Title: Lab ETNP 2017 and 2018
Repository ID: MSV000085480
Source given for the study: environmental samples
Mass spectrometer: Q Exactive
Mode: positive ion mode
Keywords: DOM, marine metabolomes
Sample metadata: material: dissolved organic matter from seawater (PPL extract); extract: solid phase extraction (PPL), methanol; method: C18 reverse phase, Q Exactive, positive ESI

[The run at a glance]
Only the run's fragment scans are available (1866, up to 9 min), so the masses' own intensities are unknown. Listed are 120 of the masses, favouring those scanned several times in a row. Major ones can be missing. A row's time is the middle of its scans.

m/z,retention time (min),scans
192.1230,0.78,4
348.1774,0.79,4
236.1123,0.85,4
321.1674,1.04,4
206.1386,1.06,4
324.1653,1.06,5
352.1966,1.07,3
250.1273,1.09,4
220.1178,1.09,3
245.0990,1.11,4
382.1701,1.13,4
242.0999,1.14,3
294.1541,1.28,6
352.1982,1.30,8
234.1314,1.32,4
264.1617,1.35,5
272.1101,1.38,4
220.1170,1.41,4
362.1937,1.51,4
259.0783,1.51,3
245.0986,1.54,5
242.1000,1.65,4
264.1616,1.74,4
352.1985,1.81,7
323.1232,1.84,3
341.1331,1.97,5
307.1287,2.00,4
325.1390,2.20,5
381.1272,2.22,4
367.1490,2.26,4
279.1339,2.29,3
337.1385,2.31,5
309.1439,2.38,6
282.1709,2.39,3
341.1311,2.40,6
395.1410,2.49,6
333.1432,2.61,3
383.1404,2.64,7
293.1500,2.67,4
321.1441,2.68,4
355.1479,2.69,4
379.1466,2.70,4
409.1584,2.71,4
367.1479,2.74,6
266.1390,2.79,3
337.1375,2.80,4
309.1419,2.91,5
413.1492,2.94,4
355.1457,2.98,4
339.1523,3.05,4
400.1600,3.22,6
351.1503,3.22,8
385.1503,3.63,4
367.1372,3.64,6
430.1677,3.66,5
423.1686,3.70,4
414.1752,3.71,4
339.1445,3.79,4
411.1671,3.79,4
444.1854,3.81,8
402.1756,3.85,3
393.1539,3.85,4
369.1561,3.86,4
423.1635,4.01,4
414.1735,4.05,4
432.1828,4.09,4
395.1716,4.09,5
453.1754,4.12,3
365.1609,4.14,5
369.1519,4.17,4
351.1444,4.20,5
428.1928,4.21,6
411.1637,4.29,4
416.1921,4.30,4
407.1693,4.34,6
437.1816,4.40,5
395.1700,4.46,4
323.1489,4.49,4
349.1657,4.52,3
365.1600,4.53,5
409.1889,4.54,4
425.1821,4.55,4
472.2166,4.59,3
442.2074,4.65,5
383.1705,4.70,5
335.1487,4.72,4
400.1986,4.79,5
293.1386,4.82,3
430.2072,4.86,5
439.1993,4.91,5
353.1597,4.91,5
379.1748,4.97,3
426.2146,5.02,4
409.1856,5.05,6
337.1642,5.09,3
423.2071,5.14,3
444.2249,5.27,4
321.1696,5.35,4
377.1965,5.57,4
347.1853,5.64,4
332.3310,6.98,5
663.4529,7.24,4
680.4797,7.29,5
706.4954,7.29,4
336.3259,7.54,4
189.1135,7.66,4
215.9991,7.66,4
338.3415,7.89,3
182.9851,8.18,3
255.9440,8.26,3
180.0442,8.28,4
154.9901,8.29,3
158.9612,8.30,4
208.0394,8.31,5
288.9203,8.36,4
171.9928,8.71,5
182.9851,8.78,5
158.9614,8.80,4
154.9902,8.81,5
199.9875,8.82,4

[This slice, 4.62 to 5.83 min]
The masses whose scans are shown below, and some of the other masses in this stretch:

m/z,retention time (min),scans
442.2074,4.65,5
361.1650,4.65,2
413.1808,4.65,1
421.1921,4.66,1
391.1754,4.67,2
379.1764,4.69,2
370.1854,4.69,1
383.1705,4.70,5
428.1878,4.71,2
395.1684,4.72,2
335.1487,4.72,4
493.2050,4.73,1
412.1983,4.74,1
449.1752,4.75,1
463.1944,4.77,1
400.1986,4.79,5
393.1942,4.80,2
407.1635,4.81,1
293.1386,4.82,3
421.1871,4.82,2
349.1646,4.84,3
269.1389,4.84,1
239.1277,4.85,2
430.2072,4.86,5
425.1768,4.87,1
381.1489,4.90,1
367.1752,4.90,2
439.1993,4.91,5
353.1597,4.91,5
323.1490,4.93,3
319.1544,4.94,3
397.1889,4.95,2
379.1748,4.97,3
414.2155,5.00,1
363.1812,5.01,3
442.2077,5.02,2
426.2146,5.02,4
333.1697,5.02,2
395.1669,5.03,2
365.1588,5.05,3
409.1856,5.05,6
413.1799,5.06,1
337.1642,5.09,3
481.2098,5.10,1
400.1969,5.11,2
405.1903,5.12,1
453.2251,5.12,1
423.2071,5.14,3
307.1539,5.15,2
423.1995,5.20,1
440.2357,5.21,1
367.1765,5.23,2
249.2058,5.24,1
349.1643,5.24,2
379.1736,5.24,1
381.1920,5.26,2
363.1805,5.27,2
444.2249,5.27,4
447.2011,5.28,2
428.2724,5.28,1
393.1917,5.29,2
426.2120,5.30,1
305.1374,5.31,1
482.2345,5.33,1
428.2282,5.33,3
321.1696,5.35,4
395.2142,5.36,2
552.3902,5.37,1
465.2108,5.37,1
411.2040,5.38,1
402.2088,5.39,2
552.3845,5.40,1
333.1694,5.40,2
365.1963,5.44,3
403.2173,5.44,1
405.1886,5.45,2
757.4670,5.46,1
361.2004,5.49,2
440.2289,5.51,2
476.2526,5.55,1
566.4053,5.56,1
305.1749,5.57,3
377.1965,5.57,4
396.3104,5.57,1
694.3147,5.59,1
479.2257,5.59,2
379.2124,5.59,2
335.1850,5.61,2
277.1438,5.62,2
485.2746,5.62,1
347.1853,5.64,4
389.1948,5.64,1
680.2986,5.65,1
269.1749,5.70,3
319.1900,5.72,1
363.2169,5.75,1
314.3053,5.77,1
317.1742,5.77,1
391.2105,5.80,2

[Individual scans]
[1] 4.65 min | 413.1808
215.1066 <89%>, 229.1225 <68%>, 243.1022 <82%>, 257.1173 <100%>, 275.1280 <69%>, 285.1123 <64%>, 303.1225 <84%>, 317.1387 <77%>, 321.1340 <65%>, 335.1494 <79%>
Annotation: Likely formula C20H28O9 ([M+H]+, ion C20H29O9+).
Peak formulas, by exact mass:
  215.1066 = C14H15O2+ loss of C6H14O7
  229.1225 = C15H17O2+ loss of C5H12O7
  275.1280 = C16H19O4+ loss of C4H10O5
  285.1123 = C17H17O4+
  303.1225 = C17H19O5+
  317.1387 = C18H21O5+
  321.1340 = C17H21O6+ loss of C3H8O3
  335.1494 = C18H23O6+ loss of C2H6O3

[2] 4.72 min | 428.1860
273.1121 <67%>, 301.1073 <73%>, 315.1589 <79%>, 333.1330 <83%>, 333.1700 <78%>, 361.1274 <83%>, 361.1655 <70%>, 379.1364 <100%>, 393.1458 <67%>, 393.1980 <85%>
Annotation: Likely metal adduct ion.

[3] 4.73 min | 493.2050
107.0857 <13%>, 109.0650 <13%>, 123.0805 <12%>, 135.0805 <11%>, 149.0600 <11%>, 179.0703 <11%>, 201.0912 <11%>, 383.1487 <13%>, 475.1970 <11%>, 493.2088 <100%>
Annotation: Best ion formula, uncertain: C25H33O10+. This scan alone may not settle the call.
Peak formulas, by exact mass:
  107.0857 = C8H11+
  109.0650 = C7H9O+
  123.0805 = C8H11O+
  135.0805 = C9H11O+
  149.0600 = C9H9O2+
  179.0703 = C10H11O3+
  201.0912 = C13H13O2+
  383.1487 = C22H23O6+
  475.1970 = C25H31O9+ loss of H2O
  493.2088 = C25H33O10+ (precursor)

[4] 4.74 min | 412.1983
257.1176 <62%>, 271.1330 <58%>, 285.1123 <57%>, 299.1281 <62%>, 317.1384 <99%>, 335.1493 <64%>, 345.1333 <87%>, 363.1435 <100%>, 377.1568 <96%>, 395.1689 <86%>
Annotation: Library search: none. No formula scored well.

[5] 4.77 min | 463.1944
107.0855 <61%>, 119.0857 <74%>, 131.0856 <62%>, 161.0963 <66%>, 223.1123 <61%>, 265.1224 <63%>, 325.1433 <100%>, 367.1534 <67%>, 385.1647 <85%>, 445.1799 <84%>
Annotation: Best ion formula, uncertain: C24H31O9+. This scan alone may not settle the call.
Peak formulas, by exact mass:
  107.0855 = C8H11+
  119.0857 = C9H11+
  131.0856 = C10H11+
  161.0963 = C11H13O+
  223.1123 = C16H15O+
  265.1224 = C18H17O2+ loss of C6H14O7
  325.1433 = C20H21O4+ loss of C4H10O5
  367.1534 = C22H23O5+
  385.1647 = C22H25O6+ loss of C2H6O3

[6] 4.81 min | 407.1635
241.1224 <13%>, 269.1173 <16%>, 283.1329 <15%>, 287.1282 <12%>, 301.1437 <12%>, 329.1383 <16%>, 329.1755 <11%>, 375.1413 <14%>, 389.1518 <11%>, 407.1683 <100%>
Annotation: Likely calcium adduct ion: CaC16H33NO6S+.

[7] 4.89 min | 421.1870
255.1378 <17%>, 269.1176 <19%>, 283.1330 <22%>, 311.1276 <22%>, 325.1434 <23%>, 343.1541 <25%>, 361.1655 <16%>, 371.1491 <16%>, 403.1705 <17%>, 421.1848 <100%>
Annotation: Likely formula C22H28O8 ([M+H]+, ion C22H29O8+).
Peak formulas, by exact mass:
  255.1378 = C17H19O2+ loss of C5H10O6
  269.1176 = C17H17O3+ loss of C5H12O5
  283.1330 = C18H19O3+ loss of C4H10O5
  311.1276 = C19H19O4+
  325.1434 = C20H21O4+
  343.1541 = C20H23O5+ loss of C2H6O3
  361.1655 = C20H25O6+ loss of C2H4O2
  371.1491 = C21H23O6+
  421.1848 = C22H29O8+ (precursor)

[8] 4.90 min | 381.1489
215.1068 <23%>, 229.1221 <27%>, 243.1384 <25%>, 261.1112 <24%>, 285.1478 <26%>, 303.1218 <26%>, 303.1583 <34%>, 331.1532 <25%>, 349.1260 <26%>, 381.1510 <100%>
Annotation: Likely calcium adduct ion: CaC14H31NO6S+.

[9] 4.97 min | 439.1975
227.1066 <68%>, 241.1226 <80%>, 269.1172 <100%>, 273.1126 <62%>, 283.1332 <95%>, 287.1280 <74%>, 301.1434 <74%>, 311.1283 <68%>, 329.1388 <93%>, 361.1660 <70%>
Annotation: Best ion formula, uncertain: C22H31O9+.
Peak formulas, by exact mass:
  227.1066 = C15H15O2+
  241.1226 = C16H17O2+ loss of C6H14O7
  273.1126 = C16H17O4+ loss of C6H14O5
  287.1280 = C17H19O4+ loss of C5H12O5
  301.1434 = C18H21O4+ loss of C4H10O5
  311.1283 = C19H19O4+
  329.1388 = C19H21O5+
  361.1660 = C20H25O6+ loss of C2H6O3

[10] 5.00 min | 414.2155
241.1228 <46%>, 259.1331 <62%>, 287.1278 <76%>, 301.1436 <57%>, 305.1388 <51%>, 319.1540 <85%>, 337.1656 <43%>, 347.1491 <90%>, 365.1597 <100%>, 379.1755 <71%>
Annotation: Likely calcium adduct ion: CaC16H39N2O5Cl+.

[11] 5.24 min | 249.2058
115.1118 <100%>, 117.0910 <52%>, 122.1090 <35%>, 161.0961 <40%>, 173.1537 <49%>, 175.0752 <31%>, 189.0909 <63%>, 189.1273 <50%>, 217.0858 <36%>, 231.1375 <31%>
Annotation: Best ion formula, uncertain: C13H29O4+. This scan alone may not settle the call.

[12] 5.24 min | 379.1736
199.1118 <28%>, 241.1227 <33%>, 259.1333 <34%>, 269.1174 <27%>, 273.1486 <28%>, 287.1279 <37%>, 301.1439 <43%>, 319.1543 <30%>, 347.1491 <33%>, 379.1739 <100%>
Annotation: Likely formula C20H26O7 ([M+H]+, ion C20H27O7+).
Peak formulas, by exact mass:
  199.1118 = C14H15O+ loss of C6H12O6
  241.1227 = C16H17O2+ loss of C4H10O5
  259.1333 = C16H19O3+ loss of C4H8O4
  269.1174 = C17H17O3+
  273.1486 = C17H21O3+ loss of C3H6O4
  287.1279 = C17H19O4+ loss of C3H8O3
  301.1439 = C18H21O4+ loss of C2H6O3
  319.1543 = C18H23O5+ loss of C2H4O2
  347.1491 = C19H23O6+ loss of CH4O
  379.1739 = C20H27O7+ (precursor)

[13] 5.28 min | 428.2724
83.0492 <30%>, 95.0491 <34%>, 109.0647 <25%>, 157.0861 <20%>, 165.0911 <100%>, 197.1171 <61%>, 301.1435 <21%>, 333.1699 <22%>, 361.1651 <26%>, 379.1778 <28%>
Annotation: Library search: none. No formula scored well. Small ions: 157.0861 C8H13O3+, 109.0647 C7H9O+, 95.0491 C6H7O+, 83.0492 C5H7O+.

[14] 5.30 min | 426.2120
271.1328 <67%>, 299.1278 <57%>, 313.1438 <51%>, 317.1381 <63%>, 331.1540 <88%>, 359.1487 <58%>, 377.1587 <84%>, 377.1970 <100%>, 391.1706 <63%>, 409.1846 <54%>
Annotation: Likely formula C21H28O8 ([M+NH4]+, ion C21H32NO8+).
Peak formulas, by exact mass:
  299.1278 = C18H19O4+
  313.1438 = C19H21O4+
  317.1381 = C18H21O5+
  331.1540 = C19H23O5+
  359.1487 = C20H23O6+
  377.1587 = C20H25O7+
  409.1846 = C21H29O8+ loss of NH3

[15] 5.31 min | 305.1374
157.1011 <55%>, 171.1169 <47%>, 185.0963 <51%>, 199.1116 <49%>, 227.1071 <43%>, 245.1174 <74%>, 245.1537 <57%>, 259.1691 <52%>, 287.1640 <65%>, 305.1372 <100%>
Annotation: Ion formula C17H21O5+; adduct and structure open.
Peak formulas, by exact mass:
  157.1011 = C12H13+ loss of C5H8O5
  171.1169 = C13H15+ loss of C4H6O5
  185.0963 = C13H13O+ loss of C4H8O4
  199.1116 = C14H15O+ loss of C3H6O4
  227.1071 = C15H15O2+ loss of C2H6O3
  245.1174 = C15H17O3+ loss of C2H4O2
  305.1372 = C17H21O5+ (precursor)

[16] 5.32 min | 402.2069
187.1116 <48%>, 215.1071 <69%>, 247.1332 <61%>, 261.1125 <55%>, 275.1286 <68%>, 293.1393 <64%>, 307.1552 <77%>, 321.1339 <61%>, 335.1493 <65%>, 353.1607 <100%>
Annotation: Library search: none. No formula scored well.

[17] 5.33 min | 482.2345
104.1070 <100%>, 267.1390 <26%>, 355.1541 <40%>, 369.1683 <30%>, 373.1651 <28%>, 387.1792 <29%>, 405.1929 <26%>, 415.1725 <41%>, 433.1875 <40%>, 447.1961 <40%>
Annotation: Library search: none. No formula scored well. Losses from the precursor: H2O + NH3 to 447.1961. Small ions: 104.1070 C5H14NO+. Often a marker: 104.1070 (choline); isomers are possible.

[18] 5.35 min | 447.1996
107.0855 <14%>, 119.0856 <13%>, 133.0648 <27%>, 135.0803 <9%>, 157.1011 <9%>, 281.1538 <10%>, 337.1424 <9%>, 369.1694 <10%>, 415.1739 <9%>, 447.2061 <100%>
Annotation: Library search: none. Formula candidates: C24H31O8+, score 0.69; C22H32NaO8+, score 0.11. If right, neutral C24H30O8, [M+H]+. If C24H31O8+: fragment formulas: 415.1739 C23H27O7+, 369.1694 C22H25O5+, 337.1424 C21H21O4+, 281.1538 C19H21O2+, 157.1011 C12H13+, 135.0803 C9H11O+, 133.0648 C9H9O+, 119.0856 C9H11+, 107.0855 C8H11+. Losses from the precursor: CH4O to 415.1739.

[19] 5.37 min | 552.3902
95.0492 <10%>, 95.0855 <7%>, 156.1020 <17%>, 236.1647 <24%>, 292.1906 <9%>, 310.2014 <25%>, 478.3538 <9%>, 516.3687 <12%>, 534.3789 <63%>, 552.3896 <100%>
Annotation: Ion formula C31H54NO7+; adduct and structure open.
Peak formulas, by exact mass:
  95.0492 = C6H7O+
  95.0855 = C7H11+
  156.1020 = C8H14NO2+
  236.1647 = C14H22NO2+
  292.1906 = C17H26NO3+
  310.2014 = C17H28NO4+
  478.3538 = C28H48NO5+ loss of C3H6O2
  516.3687 = C31H50NO5+ loss of 2 H2O
  534.3789 = C31H52NO6+ loss of H2O
  552.3896 = C31H54NO7+ (precursor)

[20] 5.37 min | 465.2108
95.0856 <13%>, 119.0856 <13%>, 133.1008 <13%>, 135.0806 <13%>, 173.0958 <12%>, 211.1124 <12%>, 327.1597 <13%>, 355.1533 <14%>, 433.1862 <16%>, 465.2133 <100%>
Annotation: Best ion formula, uncertain: C24H33O9+. Another ion of the same compound would help confirm this.
Peak formulas, by exact mass:
  95.0856 = C7H11+
  119.0856 = C9H11+
  133.1008 = C10H13+
  135.0806 = C9H11O+
  173.0958 = C12H13O+
  211.1124 = C15H15O+
  327.1597 = C20H23O4+ loss of C4H10O5
  355.1533 = C21H23O5+
  433.1862 = C23H29O8+ loss of CH4O
  465.2133 = C24H33O9+ (precursor)

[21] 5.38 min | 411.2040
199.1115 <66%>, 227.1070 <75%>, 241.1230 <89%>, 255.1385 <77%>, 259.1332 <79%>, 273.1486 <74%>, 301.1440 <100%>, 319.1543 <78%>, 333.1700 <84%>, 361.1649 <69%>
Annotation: Likely formula C21H30O8 ([M+H]+, ion C21H31O8+).
Peak formulas, by exact mass:
  199.1115 = C14H15O+
  259.1332 = C16H19O3+ loss of C5H12O5
  273.1486 = C17H21O3+ loss of C4H10O5
  301.1440 = C18H21O4+
  319.1543 = C18H23O5+ loss of C3H8O3
  333.1700 = C19H25O5+ loss of C2H6O3
  361.1649 = C20H25O6+

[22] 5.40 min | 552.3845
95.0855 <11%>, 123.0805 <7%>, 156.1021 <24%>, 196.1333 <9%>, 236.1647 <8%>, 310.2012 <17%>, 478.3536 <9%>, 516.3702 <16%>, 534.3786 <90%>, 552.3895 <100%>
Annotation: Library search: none. No formula scored well. Small ions: 156.1021 C8H14NO2+, 123.0805 C8H11O+, 95.0855 C7H11+.

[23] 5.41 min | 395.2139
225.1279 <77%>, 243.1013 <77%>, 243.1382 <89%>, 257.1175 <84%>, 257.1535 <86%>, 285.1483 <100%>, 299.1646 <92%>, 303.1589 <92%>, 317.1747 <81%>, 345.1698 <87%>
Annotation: Likely calcium adduct ion: CaC17H39O5S+.

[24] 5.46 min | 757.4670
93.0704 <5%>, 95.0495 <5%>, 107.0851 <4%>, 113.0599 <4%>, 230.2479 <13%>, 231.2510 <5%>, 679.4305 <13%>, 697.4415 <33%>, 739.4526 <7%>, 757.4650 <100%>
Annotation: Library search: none. No formula scored well. Small ions: 113.0599 C6H9O2+, 107.0851 C8H11+, 95.0495 C6H7O+, 93.0704 C7H9+.

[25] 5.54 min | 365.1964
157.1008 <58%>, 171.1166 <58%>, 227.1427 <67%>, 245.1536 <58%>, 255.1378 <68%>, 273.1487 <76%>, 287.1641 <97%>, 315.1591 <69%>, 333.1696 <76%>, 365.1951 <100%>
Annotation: Likely formula C20H28O6 ([M+H]+, ion C20H29O6+).
Peak formulas, by exact mass:
  157.1008 = C12H13+
  171.1166 = C13H15+ loss of C7H14O6
  227.1427 = C16H19O+ loss of C4H10O5
  245.1536 = C16H21O2+ loss of C4H8O4
  255.1378 = C17H19O2+
  273.1487 = C17H21O3+ loss of C3H8O3
  287.1641 = C18H23O3+ loss of C2H6O3
  315.1591 = C19H23O4+
  333.1696 = C19H25O5+ loss of CH4O
  365.1951 = C20H29O6+ (precursor)

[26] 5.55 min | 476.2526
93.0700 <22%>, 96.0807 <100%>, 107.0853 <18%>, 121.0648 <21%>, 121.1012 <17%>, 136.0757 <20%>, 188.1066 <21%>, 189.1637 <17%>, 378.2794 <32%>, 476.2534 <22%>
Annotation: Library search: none. No formula scored well. Small ions: 136.0757 C8H10NO+, 121.1012 C9H13+, 121.0648 C8H9O+, 107.0853 C8H11+, 96.0807 C6H10N+, 93.0700 C7H9+. Often a marker: 136.0757 (tyrosine immonium); isomers are possible.

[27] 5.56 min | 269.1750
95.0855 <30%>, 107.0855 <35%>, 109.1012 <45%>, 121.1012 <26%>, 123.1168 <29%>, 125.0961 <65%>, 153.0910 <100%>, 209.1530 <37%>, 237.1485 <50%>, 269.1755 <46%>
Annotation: Ion formula C15H25O4+; adduct and structure open.
Peak formulas, by exact mass:
  95.0855 = C7H11+ loss of C8H14O4
  107.0855 = C8H11+ loss of C7H14O4
  109.1012 = C8H13+ loss of C7H12O4
  121.1012 = C9H13+ loss of C6H12O4
  123.1168 = C9H15+ loss of C6H10O4
  125.0961 = C8H13O+ loss of C7H12O3
  153.0910 = C9H13O2+ loss of C6H12O2
  209.1530 = C13H21O2+ loss of C2H4O2
  237.1485 = C14H21O3+ loss of CH4O
  269.1755 = C15H25O4+ (precursor)

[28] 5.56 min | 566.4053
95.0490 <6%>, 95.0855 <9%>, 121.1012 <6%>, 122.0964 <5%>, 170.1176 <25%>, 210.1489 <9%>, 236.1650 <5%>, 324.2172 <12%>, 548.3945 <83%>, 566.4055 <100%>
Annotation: Best ion formula, uncertain: C32H56NO7+.
Peak formulas, by exact mass:
  95.0490 = C6H7O+
  95.0855 = C7H11+
  121.1012 = C9H13+
  122.0964 = C8H12N+
  170.1176 = C9H16NO2+
  210.1489 = C12H20NO2+
  236.1650 = C14H22NO2+
  324.2172 = C18H30NO4+
  548.3945 = C32H54NO6+ loss of H2O
  566.4055 = C32H56NO7+ (precursor)

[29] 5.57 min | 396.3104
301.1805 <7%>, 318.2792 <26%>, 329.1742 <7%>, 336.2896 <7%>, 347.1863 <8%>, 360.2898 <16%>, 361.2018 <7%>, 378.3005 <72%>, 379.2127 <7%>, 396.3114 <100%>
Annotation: Ion formula C23H42NO4+; adduct and structure open.
Peak formulas, by exact mass:
  318.2792 = C21H36NO+ loss of C2H6O3
  336.2896 = C21H38NO2+ loss of C2H4O2
  360.2898 = C23H38NO2+ loss of 2 H2O
  378.3005 = C23H40NO3+ loss of H2O
  396.3114 = C23H42NO4+ (precursor)

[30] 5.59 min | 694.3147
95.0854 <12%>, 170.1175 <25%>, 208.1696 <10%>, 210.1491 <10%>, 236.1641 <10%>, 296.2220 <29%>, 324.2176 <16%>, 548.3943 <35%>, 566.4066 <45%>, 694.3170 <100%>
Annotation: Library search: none. No formula scored well. Small ions: 95.0854 C7H11+.

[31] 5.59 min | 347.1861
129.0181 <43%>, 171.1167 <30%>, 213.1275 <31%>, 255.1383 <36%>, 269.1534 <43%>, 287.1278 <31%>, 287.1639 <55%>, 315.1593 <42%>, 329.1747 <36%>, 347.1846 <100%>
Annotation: Ion formula C20H27O5+; adduct and structure open.
Peak formulas, by exact mass:
  129.0181 = C5H5O4+
  171.1167 = C13H15+ loss of C7H12O5
  213.1275 = C15H17O+ loss of C5H10O4
  255.1383 = C17H19O2+ loss of C3H8O3
  269.1534 = C18H21O2+ loss of C2H6O3
  287.1278 = C17H19O4+ loss of C3H8O
  287.1639 = C18H23O3+ loss of C2H4O2
  315.1593 = C19H23O4+ loss of CH4O
  329.1747 = C20H25O4+ loss of H2O
  347.1846 = C20H27O5+ (precursor)

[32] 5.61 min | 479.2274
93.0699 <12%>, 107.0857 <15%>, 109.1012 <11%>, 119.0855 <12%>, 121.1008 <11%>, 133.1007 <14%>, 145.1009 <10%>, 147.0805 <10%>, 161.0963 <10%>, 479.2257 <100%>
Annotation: Ion formula C25H35O9+; adduct and structure open.
Peak formulas, by exact mass:
  93.0699 = C7H9+
  107.0857 = C8H11+
  109.1012 = C8H13+
  119.0855 = C9H11+
  121.1008 = C9H13+
  133.1007 = C10H13+
  145.1009 = C11H13+
  147.0805 = C10H11O+
  161.0963 = C11H13O+
  479.2257 = C25H35O9+ (precursor)

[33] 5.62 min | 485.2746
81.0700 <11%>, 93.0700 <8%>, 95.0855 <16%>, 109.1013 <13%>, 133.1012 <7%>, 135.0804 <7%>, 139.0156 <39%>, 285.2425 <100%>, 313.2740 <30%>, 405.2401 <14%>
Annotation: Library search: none. No formula scored well. Small ions: 135.0804 C9H11O+, 133.1012 C10H13+, 109.1013 C8H13+, 95.0855 C7H11+, 93.0700 C7H9+, 81.0700 C6H9+.

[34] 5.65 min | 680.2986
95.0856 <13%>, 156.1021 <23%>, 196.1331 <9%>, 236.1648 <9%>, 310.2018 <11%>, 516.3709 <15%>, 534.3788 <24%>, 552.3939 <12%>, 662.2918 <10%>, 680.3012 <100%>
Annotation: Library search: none. No formula scored well. Small ions: 156.1021 C8H14NO2+, 95.0856 C7H11+.

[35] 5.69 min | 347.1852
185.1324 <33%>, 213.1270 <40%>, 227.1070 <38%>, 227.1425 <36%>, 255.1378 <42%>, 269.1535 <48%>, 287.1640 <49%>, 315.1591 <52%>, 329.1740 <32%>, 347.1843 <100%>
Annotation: Ion formula C20H27O5+; adduct and structure open.
Peak formulas, by exact mass:
  185.1324 = C14H17+ loss of C6H10O5
  213.1270 = C15H17O+ loss of C5H10O4
  227.1070 = C15H15O2+ loss of C5H12O3
  227.1425 = C16H19O+ loss of C4H8O4
  255.1378 = C17H19O2+ loss of C3H8O3
  269.1535 = C18H21O2+ loss of C2H6O3
  287.1640 = C18H23O3+ loss of C2H4O2
  315.1591 = C19H23O4+ loss of CH4O
  329.1740 = C20H25O4+ loss of H2O
  347.1843 = C20H27O5+ (precursor)

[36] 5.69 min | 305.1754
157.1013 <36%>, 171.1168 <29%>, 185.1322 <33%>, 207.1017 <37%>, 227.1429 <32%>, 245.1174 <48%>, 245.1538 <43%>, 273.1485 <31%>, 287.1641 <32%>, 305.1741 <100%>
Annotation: Ion formula C18H25O4+; adduct and structure open.
Peak formulas, by exact mass:
  157.1013 = C12H13+ loss of C6H12O4
  171.1168 = C13H15+ loss of C5H10O4
  185.1322 = C14H17+ loss of C4H8O4
  207.1017 = C12H15O3+ loss of C6H10O
  227.1429 = C16H19O+ loss of C2H6O3
  245.1174 = C15H17O3+ loss of C3H8O
  245.1538 = C16H21O2+ loss of C2H4O2
  273.1485 = C17H21O3+ loss of CH4O
  287.1641 = C18H23O3+ loss of H2O
  305.1741 = C18H25O4+ (precursor)

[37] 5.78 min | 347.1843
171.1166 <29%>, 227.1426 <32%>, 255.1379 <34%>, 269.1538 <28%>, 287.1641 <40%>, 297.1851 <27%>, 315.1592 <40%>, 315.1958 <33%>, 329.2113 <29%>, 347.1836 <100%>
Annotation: Ion formula C20H27O5+; adduct and structure open.
Peak formulas, by exact mass:
  171.1166 = C13H15+ loss of C7H12O5
  227.1426 = C16H19O+ loss of C4H8O4
  255.1379 = C17H19O2+ loss of C3H8O3
  269.1538 = C18H21O2+ loss of C2H6O3
  287.1641 = C18H23O3+ loss of C2H4O2
  315.1592 = C19H23O4+ loss of CH4O
  347.1836 = C20H27O5+ (precursor)

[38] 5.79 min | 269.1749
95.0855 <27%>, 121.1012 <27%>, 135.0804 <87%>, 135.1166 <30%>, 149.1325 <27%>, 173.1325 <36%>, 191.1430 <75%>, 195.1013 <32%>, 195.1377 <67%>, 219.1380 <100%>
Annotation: Ion formula C15H25O4+; adduct and structure open.
Peak formulas, by exact mass:
  95.0855 = C7H11+ loss of C8H14O4
  121.1012 = C9H13+ loss of C6H12O4
  135.0804 = C9H11O+ loss of C6H14O3
  135.1166 = C10H15+ loss of C5H10O4
  149.1325 = C11H17+ loss of C4H8O4
  173.1325 = C13H17+
  191.1430 = C13H19O+ loss of C2H6O3
  195.1013 = C11H15O3+ loss of C4H10O
  195.1377 = C12H19O2+ loss of C3H6O2
  219.1380 = C14H19O2+

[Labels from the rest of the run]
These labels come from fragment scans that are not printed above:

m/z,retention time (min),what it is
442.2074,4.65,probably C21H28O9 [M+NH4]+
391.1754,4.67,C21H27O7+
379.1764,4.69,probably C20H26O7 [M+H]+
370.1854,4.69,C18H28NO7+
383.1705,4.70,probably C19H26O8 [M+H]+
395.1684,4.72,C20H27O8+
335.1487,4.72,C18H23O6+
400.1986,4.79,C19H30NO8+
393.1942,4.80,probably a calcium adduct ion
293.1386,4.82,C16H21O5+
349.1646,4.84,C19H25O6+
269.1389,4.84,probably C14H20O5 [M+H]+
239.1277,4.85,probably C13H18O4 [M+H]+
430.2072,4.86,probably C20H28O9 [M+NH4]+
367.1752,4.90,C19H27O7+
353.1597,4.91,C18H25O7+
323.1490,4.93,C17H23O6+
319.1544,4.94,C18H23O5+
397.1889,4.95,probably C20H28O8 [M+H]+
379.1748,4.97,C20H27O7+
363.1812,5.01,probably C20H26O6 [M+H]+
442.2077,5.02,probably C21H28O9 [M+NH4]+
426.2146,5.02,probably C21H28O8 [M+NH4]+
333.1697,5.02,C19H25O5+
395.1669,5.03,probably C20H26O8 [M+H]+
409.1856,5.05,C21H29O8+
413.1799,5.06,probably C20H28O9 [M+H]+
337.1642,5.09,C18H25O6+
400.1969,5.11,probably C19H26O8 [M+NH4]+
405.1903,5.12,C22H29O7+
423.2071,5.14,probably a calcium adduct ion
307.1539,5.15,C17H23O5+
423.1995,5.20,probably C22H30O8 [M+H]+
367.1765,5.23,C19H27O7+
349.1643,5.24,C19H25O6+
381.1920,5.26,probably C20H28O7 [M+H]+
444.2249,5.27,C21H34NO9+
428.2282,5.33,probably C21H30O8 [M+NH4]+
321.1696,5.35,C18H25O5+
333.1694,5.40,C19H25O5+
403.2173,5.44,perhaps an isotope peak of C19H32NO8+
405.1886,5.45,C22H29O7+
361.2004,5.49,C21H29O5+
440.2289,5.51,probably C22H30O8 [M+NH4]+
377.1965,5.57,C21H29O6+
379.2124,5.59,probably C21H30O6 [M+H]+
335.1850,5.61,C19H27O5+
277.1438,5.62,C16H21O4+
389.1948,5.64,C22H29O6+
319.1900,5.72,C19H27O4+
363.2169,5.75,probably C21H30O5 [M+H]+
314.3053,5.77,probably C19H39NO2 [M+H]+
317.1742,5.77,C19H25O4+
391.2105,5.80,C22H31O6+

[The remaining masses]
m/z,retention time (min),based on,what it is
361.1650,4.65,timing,probably [M+H-H2O]+ of the molecule that gives 379.1764 (C20H26O7)
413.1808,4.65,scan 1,probably C20H28O9 [M+H]+
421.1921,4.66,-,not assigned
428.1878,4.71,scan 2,probably a metal adduct ion
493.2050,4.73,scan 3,tentatively C25H33O10+
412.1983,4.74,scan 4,not assigned
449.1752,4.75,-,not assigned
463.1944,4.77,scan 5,tentatively C24H31O9+
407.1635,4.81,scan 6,probably a calcium adduct ion
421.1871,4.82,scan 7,probably C22H28O8 [M+H]+
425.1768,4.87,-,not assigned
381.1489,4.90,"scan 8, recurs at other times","probably a calcium adduct ion (perhaps background, or a peak's tail)"
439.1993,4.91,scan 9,tentatively C22H31O9+
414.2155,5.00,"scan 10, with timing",probably [M+NH4]+ of the molecule that gives 397.1889 (C20H28O8)
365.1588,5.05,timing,probably [M+H-H2O]+ of the molecule that gives 400.1969 (C19H26O8)
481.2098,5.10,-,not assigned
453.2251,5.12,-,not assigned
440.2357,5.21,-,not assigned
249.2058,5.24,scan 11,tentatively C13H29O4+
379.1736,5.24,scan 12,probably C20H26O7 [M+H]+
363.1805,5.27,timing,probably [M+H-H2O]+ of the molecule that gives 381.1920 (C20H28O7)
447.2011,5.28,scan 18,not assigned
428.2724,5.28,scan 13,not assigned
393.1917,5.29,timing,probably [M+H-H2O]+ of the molecule that gives 428.2282 (C21H30O8)
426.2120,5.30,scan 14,probably C21H28O8 [M+NH4]+
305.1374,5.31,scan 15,C17H21O5+
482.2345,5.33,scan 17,not assigned
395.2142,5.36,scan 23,probably a calcium adduct ion
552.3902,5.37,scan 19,C31H54NO7+
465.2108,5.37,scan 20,tentatively C24H33O9+
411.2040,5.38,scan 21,probably C21H30O8 [M+H]+
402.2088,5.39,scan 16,not assigned
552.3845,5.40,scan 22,not assigned
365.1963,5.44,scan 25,probably C20H28O6 [M+H]+
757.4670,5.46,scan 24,not assigned
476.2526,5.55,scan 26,not assigned
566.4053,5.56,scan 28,tentatively C32H56NO7+
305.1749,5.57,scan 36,C18H25O4+
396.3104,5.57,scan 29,C23H42NO4+
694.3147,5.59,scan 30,not assigned
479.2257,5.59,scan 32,C25H35O9+
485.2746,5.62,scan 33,not assigned
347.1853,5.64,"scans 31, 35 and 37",C20H27O5+
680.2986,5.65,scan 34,not assigned
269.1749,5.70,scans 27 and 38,C15H25O4+

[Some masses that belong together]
- At 4.69 min, 2 masses probably come from one molecule, C20H26O7: 379.1764 [M+H]+ and 361.1650 [M+H-H2O]+.
- At 4.95 min, 2 masses probably come from one molecule, C20H28O8: 397.1889 [M+H]+ and 414.2155 [M+NH4]+.
- At 5.11 min, 2 masses probably come from one molecule, C19H26O8: 400.1969 [M+NH4]+ and 365.1588 [M+H-H2O]+.
- At 5.26 min, 2 masses probably come from one molecule, C20H28O7: 381.1920 [M+H]+ and 363.1805 [M+H-H2O]+.
- At 5.33 min, 2 masses probably come from one molecule, C21H30O8: 428.2282 [M+NH4]+ and 393.1917 [M+H-H2O]+.